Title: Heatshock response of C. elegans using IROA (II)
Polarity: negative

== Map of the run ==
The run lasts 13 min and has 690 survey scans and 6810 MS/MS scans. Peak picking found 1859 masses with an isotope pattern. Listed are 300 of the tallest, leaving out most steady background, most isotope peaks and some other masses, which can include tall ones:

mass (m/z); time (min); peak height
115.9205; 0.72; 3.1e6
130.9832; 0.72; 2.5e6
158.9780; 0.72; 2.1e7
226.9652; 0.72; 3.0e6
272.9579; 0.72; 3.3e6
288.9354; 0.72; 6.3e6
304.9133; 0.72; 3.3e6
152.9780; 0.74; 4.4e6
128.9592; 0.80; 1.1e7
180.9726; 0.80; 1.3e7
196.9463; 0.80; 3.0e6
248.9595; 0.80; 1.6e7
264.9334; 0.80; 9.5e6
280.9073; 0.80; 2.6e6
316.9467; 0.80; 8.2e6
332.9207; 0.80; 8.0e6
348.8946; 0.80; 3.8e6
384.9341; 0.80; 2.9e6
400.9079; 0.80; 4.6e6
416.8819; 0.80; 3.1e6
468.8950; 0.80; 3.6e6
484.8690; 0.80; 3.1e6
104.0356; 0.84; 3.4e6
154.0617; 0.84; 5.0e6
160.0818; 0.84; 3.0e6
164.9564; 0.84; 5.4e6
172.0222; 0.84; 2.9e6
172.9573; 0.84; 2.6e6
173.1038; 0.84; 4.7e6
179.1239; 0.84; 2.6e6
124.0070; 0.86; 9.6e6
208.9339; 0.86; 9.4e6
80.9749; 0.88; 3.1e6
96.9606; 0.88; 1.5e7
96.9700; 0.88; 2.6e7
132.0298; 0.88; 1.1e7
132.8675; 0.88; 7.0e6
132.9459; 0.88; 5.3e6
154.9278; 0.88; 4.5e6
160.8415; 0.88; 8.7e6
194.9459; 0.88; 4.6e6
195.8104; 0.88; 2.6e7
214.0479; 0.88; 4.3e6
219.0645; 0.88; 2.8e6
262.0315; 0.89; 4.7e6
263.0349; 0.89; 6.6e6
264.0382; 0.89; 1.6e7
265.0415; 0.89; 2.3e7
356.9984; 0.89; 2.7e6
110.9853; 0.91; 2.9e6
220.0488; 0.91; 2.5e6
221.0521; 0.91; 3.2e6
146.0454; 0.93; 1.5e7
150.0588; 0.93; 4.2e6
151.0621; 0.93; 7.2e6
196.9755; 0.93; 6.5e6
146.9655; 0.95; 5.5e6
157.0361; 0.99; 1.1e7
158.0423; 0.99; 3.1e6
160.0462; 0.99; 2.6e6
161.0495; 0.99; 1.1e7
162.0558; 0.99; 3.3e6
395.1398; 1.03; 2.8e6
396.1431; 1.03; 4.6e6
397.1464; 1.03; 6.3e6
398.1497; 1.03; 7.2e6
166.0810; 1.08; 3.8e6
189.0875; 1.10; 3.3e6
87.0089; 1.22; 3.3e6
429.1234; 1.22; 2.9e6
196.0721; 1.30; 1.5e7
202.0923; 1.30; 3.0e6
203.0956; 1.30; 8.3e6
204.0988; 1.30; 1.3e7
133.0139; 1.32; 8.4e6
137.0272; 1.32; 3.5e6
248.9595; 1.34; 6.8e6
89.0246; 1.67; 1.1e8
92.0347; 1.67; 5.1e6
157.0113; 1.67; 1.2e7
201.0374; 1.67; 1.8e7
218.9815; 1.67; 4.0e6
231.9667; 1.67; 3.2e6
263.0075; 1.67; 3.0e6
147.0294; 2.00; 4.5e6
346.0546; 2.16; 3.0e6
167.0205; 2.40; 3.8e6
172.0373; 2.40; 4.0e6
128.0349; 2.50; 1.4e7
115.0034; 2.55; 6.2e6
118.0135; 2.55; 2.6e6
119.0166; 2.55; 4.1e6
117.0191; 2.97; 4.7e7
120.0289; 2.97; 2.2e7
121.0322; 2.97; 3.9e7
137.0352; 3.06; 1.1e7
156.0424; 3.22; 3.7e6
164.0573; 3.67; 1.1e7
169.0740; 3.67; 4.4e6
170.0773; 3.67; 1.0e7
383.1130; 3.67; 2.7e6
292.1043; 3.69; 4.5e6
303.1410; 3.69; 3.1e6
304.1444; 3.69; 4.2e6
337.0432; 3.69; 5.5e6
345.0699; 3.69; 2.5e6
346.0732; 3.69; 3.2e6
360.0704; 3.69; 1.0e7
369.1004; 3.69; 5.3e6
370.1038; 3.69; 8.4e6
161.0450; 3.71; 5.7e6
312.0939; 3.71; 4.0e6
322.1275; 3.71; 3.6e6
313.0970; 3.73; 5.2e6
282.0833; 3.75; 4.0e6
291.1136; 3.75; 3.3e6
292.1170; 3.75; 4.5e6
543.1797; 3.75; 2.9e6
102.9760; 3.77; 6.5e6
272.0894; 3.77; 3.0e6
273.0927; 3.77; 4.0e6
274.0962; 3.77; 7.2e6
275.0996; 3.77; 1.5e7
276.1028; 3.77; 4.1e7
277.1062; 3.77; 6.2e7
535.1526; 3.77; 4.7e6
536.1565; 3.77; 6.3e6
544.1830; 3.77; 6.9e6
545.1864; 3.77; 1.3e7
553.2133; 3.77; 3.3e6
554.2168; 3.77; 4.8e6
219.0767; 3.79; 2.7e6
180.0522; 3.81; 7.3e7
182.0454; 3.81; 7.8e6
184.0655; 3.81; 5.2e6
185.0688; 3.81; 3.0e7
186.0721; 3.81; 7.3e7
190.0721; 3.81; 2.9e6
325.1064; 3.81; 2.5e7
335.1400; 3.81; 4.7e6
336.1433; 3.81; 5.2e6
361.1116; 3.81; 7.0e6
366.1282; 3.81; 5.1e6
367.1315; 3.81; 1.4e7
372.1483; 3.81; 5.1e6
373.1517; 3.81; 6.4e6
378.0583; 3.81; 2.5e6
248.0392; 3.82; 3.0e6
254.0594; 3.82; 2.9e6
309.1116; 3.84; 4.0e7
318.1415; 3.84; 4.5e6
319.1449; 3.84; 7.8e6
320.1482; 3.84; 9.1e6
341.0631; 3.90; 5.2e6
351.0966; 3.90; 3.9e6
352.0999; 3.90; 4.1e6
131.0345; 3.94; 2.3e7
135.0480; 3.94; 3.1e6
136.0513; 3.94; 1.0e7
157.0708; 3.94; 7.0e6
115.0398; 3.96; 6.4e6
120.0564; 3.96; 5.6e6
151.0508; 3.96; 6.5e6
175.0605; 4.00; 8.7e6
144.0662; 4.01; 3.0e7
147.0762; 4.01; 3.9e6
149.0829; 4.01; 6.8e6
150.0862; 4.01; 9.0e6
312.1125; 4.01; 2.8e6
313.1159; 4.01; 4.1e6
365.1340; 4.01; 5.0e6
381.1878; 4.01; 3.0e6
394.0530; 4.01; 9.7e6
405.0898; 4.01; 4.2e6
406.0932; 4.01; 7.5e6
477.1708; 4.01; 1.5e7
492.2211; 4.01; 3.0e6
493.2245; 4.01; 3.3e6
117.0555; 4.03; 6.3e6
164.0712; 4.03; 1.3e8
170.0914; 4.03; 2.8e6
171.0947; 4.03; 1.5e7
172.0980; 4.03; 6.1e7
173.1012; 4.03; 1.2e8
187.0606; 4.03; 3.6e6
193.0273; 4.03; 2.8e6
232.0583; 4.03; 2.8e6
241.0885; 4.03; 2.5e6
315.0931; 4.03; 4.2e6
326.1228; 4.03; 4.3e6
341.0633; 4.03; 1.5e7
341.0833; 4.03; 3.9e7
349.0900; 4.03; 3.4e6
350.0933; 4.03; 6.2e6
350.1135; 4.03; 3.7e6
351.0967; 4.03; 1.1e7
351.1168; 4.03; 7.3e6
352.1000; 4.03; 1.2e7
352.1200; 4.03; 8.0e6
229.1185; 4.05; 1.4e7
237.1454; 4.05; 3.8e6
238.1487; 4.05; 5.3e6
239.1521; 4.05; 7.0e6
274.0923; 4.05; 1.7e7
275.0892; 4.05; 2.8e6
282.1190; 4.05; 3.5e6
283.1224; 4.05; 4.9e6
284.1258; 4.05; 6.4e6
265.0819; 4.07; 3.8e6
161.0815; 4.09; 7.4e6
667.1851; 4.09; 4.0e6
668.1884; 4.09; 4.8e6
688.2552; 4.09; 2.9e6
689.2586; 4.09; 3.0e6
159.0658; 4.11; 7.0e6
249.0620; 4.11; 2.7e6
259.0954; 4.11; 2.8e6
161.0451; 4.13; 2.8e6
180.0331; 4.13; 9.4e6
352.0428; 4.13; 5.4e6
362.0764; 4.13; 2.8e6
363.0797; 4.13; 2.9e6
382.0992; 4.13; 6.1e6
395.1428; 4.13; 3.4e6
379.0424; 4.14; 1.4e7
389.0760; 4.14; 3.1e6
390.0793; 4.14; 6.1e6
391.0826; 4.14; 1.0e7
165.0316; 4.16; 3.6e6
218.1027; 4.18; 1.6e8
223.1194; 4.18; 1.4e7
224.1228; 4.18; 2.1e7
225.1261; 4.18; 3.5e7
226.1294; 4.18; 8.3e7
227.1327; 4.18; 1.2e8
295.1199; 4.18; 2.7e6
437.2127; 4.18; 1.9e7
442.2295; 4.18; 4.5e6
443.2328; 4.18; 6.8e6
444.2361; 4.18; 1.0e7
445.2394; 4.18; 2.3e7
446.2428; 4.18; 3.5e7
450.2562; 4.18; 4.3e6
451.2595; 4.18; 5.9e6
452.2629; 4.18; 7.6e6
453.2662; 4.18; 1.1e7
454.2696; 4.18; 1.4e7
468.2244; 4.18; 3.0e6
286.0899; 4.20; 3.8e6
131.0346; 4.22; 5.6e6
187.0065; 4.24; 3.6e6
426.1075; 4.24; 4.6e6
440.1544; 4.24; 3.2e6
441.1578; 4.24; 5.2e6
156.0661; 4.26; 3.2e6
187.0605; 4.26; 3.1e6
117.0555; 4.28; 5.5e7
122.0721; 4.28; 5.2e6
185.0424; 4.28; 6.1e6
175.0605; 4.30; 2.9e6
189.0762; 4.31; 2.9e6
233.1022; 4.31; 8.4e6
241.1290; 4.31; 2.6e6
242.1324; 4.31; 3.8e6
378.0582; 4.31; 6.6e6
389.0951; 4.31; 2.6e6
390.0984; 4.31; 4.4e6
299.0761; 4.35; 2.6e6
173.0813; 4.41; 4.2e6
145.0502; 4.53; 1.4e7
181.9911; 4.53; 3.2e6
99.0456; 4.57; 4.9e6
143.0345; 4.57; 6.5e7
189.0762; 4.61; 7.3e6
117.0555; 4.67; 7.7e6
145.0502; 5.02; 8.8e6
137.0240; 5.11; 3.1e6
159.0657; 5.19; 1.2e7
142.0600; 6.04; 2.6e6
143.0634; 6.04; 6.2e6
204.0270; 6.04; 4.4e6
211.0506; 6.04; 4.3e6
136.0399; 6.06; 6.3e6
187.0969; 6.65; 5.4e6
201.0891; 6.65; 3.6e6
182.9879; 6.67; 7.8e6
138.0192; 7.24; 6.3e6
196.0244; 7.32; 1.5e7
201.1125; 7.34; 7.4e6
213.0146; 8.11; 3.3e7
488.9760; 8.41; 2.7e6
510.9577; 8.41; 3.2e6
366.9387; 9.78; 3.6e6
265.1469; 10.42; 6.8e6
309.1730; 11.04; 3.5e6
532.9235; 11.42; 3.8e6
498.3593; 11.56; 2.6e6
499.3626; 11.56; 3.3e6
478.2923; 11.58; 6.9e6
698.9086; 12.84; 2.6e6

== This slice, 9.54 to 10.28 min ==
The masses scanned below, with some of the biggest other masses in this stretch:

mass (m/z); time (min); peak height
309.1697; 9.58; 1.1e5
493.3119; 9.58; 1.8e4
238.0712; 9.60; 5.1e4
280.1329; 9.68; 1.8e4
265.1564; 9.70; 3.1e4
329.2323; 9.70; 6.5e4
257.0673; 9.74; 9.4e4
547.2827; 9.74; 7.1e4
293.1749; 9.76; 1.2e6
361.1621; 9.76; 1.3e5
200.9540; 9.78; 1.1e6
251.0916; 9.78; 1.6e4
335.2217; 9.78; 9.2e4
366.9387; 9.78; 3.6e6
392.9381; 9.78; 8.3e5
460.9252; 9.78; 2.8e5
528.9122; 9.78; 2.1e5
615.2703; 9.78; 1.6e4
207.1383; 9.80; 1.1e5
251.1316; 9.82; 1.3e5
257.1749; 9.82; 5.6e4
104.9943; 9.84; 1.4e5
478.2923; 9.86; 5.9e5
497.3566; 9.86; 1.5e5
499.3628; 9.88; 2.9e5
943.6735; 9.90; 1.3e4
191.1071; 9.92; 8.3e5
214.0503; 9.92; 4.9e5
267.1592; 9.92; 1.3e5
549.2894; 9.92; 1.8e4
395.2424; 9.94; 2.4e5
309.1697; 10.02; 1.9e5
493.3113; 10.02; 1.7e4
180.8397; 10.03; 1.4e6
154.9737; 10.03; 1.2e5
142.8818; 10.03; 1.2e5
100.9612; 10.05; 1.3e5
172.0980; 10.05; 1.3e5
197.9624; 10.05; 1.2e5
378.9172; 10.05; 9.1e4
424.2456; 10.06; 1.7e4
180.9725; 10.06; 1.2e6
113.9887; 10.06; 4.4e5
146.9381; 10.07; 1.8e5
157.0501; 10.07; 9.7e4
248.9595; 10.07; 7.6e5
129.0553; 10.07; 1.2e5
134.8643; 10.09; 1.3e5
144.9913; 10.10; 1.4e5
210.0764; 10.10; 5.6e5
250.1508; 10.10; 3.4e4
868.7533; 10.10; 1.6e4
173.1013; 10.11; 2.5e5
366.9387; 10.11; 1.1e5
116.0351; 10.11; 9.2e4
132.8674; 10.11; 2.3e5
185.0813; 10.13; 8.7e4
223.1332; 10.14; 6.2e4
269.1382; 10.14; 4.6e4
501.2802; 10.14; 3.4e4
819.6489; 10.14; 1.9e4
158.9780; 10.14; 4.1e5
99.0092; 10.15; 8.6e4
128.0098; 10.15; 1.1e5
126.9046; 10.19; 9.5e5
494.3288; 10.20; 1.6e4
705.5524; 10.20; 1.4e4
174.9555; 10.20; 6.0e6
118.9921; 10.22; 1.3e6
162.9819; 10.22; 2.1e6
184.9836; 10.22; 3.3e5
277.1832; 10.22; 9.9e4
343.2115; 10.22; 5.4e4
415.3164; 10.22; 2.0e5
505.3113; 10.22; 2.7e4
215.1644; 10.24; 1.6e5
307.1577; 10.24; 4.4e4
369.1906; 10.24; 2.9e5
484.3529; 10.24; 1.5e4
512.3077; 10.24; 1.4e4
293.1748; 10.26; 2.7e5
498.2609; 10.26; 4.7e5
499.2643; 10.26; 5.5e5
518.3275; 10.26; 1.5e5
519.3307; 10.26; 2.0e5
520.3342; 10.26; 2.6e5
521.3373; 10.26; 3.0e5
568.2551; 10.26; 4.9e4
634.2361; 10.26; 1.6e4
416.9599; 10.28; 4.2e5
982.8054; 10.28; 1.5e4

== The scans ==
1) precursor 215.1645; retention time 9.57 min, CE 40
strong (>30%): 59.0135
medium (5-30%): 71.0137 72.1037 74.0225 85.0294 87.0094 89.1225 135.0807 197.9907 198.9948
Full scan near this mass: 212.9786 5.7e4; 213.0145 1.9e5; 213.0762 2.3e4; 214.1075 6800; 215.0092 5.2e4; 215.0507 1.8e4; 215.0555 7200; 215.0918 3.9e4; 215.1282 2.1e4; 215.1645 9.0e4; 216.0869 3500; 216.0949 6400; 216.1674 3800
Composition C12H23O3-; not identified further.
Fragment ions:
- m/z 59.0135 C2H3O2-
- m/z 71.0137 C3H3O2-
- m/z 85.0294 C4H5O2-
- m/z 87.0094 C3H3O3-
- m/z 135.0807 C9H11O-
Possible structures for C12H24O3 [M-H]- (probability):
- 3-hydroxylauric acid, CCCCCCCCCC(O)CC(=O)O 0.16
- none of these 0.84

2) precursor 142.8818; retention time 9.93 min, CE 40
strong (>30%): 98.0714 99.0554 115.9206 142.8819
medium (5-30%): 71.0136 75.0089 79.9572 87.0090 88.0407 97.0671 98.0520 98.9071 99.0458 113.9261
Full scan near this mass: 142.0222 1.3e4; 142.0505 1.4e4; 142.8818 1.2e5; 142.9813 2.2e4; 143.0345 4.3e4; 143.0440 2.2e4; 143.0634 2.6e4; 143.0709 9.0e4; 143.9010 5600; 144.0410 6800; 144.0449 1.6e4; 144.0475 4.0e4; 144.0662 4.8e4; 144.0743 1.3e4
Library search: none. Formula: undetermined. The spectrum may be mixed.

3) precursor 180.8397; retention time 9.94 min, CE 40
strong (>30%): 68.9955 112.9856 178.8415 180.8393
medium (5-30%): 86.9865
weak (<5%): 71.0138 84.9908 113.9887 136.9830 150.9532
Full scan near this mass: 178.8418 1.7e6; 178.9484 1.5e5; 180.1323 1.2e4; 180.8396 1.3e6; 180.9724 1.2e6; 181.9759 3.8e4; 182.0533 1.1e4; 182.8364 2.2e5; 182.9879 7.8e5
Likely inorganic or metal-containing ion.

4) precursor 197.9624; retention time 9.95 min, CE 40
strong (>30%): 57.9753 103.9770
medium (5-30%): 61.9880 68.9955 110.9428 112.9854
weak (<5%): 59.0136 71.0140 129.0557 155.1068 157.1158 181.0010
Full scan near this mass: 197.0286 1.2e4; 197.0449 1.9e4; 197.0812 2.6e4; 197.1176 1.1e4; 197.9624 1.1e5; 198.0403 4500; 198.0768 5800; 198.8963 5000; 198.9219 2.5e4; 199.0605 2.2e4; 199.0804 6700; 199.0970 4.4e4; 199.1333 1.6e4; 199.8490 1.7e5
Likely inorganic or metal-containing ion.

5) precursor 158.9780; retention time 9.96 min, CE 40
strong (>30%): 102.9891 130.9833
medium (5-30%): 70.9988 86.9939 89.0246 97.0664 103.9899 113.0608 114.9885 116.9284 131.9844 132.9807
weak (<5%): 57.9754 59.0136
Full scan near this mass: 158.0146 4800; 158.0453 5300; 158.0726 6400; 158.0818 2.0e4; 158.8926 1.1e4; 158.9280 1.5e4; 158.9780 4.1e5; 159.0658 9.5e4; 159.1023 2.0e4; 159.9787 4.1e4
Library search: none. Formula: undetermined. Neutral losses: CO to 130.9833, CO2 to 114.9885.

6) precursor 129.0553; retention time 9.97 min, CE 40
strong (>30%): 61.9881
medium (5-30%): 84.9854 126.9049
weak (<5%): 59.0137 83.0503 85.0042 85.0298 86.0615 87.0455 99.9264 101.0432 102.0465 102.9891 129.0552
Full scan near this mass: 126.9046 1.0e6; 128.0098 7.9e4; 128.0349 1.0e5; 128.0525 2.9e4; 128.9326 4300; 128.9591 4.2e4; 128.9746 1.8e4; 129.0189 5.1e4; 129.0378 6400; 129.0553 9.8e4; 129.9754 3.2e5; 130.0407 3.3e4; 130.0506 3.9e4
Composition C6H9O3-; not identified further. Some main peaks are unassigned, so the spectrum may be mixed. The spectrum may be mixed.

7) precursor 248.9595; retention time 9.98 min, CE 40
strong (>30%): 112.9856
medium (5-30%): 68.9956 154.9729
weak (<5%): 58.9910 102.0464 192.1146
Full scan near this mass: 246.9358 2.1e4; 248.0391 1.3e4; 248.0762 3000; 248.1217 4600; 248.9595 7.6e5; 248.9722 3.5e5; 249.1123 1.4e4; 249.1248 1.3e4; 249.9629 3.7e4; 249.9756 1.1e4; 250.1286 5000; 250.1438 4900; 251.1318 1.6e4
Likely inorganic or metal-containing ion.

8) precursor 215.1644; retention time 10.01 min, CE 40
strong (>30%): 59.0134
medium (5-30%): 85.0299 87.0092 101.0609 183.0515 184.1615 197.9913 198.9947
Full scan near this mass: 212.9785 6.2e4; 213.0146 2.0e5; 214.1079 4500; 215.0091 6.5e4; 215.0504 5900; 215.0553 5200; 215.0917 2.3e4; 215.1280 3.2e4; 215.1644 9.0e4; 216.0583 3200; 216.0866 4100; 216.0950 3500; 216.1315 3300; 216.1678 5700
Composition C12H23O3-; not identified further.
Fragment ions:
- m/z 59.0134 C2H3O2-
- m/z 85.0299 C4H5O2-
- m/z 87.0092 C3H3O3-
- m/z 101.0609 C5H9O2-
Possible structures for C12H24O3 [M-H]- (probability):
- 3-hydroxylauric acid, CCCCCCCCCC(O)CC(=O)O 0.16
- none of these 0.84

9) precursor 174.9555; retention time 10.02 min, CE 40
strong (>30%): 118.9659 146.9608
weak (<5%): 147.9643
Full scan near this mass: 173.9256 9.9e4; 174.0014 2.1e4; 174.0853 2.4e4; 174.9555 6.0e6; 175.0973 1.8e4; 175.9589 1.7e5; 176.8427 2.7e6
Likely calcium adduct ion: CaC3H3O6-.

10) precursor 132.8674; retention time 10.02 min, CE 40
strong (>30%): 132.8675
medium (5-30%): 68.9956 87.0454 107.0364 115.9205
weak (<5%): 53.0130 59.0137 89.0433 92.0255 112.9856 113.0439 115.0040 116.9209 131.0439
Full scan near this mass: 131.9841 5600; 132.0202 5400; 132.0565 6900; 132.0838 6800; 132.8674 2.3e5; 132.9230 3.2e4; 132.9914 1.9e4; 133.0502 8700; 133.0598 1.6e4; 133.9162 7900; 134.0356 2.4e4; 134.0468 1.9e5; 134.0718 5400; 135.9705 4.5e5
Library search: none. Formula: undetermined.

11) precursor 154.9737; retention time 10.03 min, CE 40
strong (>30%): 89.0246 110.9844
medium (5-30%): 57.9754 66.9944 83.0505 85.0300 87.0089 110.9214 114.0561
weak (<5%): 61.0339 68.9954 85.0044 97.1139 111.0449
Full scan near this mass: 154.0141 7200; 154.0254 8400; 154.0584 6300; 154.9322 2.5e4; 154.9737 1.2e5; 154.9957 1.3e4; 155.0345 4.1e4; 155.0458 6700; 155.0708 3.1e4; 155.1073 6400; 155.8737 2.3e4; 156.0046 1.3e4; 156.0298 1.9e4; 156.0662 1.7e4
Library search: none. Formula: undetermined. Neutral losses: CO2 to 110.9844. The spectrum may be mixed.

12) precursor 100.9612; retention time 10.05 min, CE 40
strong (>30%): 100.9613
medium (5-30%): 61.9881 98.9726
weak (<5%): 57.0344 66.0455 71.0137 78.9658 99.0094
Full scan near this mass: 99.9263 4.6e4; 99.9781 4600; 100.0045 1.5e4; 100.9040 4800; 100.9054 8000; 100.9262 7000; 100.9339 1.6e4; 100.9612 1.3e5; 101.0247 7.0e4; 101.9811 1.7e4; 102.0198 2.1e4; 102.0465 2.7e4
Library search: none. Formula: undetermined.

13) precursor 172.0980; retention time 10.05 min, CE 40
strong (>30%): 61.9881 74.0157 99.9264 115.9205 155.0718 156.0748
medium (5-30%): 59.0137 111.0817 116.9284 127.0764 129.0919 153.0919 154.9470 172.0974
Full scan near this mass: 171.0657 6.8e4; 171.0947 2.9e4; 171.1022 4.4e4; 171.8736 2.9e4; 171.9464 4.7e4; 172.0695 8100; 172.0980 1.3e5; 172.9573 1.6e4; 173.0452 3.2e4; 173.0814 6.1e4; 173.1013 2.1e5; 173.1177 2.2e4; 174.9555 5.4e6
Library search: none. Formula: undetermined. Neutral losses: NH3 to 155.0718, CH3NO to 127.0764.

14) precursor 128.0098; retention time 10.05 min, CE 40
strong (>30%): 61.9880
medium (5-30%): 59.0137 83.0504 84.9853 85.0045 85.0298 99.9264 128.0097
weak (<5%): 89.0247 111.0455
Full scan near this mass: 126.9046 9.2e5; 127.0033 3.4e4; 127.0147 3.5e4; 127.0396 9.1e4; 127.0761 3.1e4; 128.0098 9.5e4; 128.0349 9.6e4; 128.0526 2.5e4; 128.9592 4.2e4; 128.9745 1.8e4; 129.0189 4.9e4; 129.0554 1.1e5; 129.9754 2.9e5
Composition C3H2N3O3-; not identified further.
Fragment ions:
- m/z 85.0045 C2HN2O2- loss of HNCO
- m/z 128.0097 C3H2N3O3- precursor

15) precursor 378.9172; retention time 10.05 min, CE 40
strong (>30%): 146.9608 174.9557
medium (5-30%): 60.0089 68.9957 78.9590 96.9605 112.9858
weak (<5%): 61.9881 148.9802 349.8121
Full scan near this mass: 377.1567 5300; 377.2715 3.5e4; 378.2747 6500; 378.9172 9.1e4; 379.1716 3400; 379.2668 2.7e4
Likely inorganic or metal-containing ion.

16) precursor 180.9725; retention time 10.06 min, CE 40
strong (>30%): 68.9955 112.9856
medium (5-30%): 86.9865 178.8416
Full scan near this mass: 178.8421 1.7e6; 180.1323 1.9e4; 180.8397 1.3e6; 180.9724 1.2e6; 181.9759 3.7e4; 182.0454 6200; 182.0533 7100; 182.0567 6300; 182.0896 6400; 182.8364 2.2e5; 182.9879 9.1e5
Likely Trifluoroacetic acid, O=C(O)C(F)(F)F (C2HF3O2, [M-H+HCOONa]-). Likely class: Carboxylic acids and derivatives. Another ion of the same compound would help confirm this. The spectrum may be mixed.
Fragment ions:
- m/z 68.9955 CF3-
- m/z 86.9865 CHFNaO2- loss of C2F2O2
- m/z 112.9856 C2F3O2- loss of CHNaO2

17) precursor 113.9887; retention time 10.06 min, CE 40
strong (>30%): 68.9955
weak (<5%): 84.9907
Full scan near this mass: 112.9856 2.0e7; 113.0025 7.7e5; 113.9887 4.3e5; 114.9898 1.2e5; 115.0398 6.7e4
Likely Trifluoroacetic acid, O=C(O)C(F)(F)F (C2HF3O2, [M-H]-). Likely class: Carboxylic acids and derivatives. What was isolated is the M+1 isotope of that ion.

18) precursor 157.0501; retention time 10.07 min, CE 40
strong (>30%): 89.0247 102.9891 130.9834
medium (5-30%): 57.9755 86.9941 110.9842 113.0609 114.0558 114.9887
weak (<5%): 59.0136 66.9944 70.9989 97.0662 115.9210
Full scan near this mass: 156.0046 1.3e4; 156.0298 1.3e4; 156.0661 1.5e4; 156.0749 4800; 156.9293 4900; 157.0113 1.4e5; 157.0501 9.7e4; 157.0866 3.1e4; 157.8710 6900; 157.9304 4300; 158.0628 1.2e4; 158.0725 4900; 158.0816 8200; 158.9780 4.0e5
Tentative composition C7H9O4-. Some main peaks are unassigned, so the spectrum may be mixed. The spectrum may be mixed.

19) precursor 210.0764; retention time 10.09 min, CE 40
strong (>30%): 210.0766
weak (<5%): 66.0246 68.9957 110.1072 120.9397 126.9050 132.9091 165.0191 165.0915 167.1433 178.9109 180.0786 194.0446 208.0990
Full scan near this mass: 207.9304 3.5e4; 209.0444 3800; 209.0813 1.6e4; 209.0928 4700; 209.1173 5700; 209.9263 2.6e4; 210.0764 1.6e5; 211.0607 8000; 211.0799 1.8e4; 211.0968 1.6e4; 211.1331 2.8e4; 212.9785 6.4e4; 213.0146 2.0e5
Composition C10H12NO4-; not identified further.

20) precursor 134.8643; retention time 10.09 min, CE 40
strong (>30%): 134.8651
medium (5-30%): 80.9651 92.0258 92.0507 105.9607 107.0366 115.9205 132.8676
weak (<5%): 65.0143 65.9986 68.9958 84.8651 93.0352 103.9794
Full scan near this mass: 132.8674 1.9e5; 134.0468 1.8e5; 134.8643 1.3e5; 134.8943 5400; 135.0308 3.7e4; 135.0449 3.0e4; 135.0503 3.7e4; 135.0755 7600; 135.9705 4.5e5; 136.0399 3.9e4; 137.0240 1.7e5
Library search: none. Formula: undetermined.

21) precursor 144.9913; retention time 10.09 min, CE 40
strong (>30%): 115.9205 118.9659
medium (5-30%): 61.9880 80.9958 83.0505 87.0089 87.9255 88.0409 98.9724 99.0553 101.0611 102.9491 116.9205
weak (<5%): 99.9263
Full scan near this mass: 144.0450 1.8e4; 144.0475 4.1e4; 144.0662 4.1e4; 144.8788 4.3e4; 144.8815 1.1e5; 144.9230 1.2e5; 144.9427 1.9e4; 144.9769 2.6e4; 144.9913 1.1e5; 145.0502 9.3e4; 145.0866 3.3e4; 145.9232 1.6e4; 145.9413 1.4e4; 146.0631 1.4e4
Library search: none. Formula: undetermined. The spectrum may be mixed.

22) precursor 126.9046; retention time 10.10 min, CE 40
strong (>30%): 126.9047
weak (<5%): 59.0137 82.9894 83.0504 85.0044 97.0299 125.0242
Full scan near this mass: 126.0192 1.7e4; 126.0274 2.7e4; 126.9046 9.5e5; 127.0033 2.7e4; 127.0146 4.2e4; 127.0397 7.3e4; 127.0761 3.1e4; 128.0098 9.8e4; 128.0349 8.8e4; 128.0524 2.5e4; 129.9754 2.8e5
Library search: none. Formula: undetermined.

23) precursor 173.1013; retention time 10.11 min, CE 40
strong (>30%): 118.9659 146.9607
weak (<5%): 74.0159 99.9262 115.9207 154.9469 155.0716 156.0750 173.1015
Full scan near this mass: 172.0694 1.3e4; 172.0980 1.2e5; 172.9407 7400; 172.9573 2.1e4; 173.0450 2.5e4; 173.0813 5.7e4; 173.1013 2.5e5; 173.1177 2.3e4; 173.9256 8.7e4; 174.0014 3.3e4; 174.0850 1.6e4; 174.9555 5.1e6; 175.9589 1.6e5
Likely inorganic or metal-containing ion.

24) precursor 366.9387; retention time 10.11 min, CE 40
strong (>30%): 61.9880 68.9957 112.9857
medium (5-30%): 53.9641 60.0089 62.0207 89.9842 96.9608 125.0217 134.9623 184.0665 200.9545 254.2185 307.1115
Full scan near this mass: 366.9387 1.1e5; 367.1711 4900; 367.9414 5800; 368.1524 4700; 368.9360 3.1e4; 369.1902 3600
Likely inorganic or metal-containing ion.

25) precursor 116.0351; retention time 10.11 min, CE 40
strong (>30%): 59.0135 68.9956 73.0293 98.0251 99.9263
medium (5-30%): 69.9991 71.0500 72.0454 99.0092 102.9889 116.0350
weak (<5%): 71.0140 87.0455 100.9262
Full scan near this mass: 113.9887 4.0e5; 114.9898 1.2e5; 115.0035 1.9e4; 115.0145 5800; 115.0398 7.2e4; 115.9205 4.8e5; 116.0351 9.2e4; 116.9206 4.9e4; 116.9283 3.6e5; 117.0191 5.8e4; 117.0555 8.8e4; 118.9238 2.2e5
C4H6NO3-; most likely C4H7NO3 as [M-H]-. No structure assigned. The spectrum may be mixed.

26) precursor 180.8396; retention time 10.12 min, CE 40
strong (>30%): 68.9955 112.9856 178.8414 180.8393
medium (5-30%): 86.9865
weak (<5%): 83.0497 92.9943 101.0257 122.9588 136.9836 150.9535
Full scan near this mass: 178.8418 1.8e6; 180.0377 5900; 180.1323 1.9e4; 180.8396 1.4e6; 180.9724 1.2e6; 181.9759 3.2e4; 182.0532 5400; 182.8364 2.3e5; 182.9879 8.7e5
Likely inorganic or metal-containing ion.

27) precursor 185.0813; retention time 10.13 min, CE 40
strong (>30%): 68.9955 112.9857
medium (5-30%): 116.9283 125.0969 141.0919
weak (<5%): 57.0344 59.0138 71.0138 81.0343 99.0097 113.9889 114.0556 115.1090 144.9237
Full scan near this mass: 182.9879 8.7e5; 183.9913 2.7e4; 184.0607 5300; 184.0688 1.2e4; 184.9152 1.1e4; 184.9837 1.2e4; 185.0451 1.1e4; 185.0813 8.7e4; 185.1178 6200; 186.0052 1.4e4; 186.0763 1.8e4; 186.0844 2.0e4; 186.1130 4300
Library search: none. Formula: undetermined.

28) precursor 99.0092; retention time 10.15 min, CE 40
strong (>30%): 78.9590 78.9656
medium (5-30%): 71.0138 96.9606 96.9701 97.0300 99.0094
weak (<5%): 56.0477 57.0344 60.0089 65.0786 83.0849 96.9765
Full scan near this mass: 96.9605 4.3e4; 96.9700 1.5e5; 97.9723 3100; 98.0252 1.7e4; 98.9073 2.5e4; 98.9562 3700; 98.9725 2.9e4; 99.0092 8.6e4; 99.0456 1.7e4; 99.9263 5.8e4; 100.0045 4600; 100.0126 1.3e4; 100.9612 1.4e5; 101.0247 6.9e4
Likely inorganic or metal-containing ion.

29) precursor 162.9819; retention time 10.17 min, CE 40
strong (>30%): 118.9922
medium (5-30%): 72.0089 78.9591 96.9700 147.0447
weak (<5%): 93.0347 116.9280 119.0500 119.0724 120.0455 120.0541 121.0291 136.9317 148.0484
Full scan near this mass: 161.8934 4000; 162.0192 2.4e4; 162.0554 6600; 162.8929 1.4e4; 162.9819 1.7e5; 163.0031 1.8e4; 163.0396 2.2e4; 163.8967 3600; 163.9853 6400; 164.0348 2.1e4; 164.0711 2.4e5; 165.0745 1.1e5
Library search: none. Formula: undetermined. Neutral losses: CO2 to 118.9922.

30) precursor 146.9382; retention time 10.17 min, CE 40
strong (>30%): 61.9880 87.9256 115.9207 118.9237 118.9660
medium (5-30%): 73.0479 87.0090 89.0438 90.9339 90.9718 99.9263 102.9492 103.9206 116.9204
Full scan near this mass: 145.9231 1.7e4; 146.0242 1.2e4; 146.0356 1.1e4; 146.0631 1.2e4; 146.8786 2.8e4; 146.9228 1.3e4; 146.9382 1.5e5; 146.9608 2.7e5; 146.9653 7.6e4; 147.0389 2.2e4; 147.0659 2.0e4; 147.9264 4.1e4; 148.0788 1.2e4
Likely inorganic or metal-containing ion. The spectrum may be mixed.

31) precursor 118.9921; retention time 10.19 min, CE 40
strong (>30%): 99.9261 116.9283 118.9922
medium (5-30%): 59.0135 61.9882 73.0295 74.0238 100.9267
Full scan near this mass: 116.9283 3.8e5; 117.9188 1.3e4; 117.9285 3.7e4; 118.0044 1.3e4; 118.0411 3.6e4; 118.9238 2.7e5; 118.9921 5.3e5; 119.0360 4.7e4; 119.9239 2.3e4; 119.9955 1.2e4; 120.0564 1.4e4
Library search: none. Formula: undetermined.

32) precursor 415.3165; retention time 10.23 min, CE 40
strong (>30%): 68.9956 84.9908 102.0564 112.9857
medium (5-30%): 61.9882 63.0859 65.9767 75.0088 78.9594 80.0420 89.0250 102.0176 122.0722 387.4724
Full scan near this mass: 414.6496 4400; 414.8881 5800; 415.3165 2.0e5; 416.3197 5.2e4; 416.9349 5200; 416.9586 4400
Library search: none. Formula: undetermined.

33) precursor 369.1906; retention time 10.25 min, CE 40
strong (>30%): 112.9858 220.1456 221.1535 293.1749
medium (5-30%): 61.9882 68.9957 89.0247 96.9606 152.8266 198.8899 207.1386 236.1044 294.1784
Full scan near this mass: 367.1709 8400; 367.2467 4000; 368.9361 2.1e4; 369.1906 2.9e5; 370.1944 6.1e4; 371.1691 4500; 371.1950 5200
Tentative composition C19H29O7-.

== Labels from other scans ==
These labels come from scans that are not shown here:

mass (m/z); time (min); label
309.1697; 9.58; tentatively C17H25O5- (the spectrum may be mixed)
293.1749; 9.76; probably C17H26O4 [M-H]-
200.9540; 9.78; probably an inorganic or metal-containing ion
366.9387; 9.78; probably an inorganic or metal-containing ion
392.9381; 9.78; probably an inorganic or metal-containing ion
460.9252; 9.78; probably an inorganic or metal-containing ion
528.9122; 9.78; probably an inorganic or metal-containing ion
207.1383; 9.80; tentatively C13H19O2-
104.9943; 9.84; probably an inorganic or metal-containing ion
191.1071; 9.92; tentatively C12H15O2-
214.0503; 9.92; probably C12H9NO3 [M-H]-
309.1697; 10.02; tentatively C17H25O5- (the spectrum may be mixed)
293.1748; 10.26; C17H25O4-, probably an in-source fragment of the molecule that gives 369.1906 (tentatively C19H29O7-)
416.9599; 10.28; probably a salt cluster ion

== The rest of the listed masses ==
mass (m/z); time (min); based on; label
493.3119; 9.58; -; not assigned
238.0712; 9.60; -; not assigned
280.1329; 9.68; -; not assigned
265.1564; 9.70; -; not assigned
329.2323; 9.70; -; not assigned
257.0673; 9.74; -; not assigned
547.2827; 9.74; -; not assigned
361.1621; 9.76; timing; probably [M-H+HCOONa]- of the molecule that gives 293.1749 (C17H26O4)
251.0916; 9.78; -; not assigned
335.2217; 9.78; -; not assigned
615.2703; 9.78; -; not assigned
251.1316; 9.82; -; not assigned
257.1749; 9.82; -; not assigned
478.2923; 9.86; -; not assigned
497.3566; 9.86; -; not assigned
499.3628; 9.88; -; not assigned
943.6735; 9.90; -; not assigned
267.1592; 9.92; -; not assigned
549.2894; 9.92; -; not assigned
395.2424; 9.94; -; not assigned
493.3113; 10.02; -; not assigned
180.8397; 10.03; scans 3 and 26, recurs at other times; probably an inorganic or metal-containing ion (perhaps background, or a peak's tail)
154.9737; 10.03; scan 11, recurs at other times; not assigned (perhaps background, or a peak's tail)
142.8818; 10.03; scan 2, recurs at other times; not assigned (perhaps background, or a peak's tail)
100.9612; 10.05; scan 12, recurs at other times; not assigned (perhaps background, or a peak's tail)
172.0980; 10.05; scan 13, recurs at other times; not assigned (perhaps background, or a peak's tail)
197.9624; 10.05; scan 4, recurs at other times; probably an inorganic or metal-containing ion (perhaps background, or a peak's tail)
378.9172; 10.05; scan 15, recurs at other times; probably an inorganic or metal-containing ion (perhaps background, or a peak's tail)
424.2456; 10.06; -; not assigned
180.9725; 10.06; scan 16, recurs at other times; likely Trifluoroacetic acid, C2HF3O2 [M-H+HCOONa]- (the spectrum may be mixed), usually a lab contaminant (perhaps background, or a peak's tail)
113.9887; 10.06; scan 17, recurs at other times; perhaps an isotope peak of C2F3O2- (perhaps background, or a peak's tail)
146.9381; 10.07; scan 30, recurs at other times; probably an inorganic or metal-containing ion (perhaps background, or a peak's tail)
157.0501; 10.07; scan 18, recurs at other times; tentatively C7H9O4- (the spectrum may be mixed) (perhaps background, or a peak's tail)
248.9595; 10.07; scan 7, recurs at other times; probably an inorganic or metal-containing ion (perhaps background, or a peak's tail)
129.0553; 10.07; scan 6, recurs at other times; probably C6H9O3- (the spectrum may be mixed) (perhaps background, or a peak's tail)
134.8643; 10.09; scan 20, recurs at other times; not assigned (perhaps background, or a peak's tail)
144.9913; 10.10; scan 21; not assigned
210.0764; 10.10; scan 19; probably C10H12NO4-
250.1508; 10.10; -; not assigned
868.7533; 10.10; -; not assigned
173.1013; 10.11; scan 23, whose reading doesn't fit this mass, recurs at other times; not assigned (perhaps background, or a peak's tail)
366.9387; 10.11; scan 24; probably an inorganic or metal-containing ion
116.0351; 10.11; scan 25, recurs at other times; probably C4H7NO3 [M-H]- (the spectrum may be mixed) (perhaps background, or a peak's tail)
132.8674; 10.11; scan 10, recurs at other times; not assigned (perhaps background, or a peak's tail)
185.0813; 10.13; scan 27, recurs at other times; not assigned (perhaps background, or a peak's tail)
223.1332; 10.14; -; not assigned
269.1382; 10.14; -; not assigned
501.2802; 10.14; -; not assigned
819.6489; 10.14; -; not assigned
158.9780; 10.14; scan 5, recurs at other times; not assigned (perhaps background, or a peak's tail)
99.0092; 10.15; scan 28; probably an inorganic or metal-containing ion
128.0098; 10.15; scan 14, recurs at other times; C3H2N3O3- (perhaps background, or a peak's tail)
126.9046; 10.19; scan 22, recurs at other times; not assigned (perhaps background, or a peak's tail)
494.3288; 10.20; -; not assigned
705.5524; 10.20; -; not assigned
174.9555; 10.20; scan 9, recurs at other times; probably a calcium adduct ion (perhaps background, or a peak's tail)
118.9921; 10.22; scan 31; not assigned
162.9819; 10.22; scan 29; not assigned
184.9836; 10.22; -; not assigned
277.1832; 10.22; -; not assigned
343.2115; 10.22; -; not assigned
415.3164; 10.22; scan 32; not assigned
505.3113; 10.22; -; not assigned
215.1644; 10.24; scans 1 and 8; C12H23O3-
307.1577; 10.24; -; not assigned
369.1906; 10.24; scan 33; tentatively C19H29O7-
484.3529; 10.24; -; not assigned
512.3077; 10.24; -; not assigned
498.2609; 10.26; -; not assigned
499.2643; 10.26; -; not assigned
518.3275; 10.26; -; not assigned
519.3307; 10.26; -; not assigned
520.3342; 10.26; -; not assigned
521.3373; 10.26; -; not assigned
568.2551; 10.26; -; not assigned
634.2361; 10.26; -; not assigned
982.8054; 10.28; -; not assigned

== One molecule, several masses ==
- At 9.76 min, 2 masses probably come from one molecule, C17H26O4: 293.1749 [M-H]- and 361.1621 [M-H+HCOONa]-.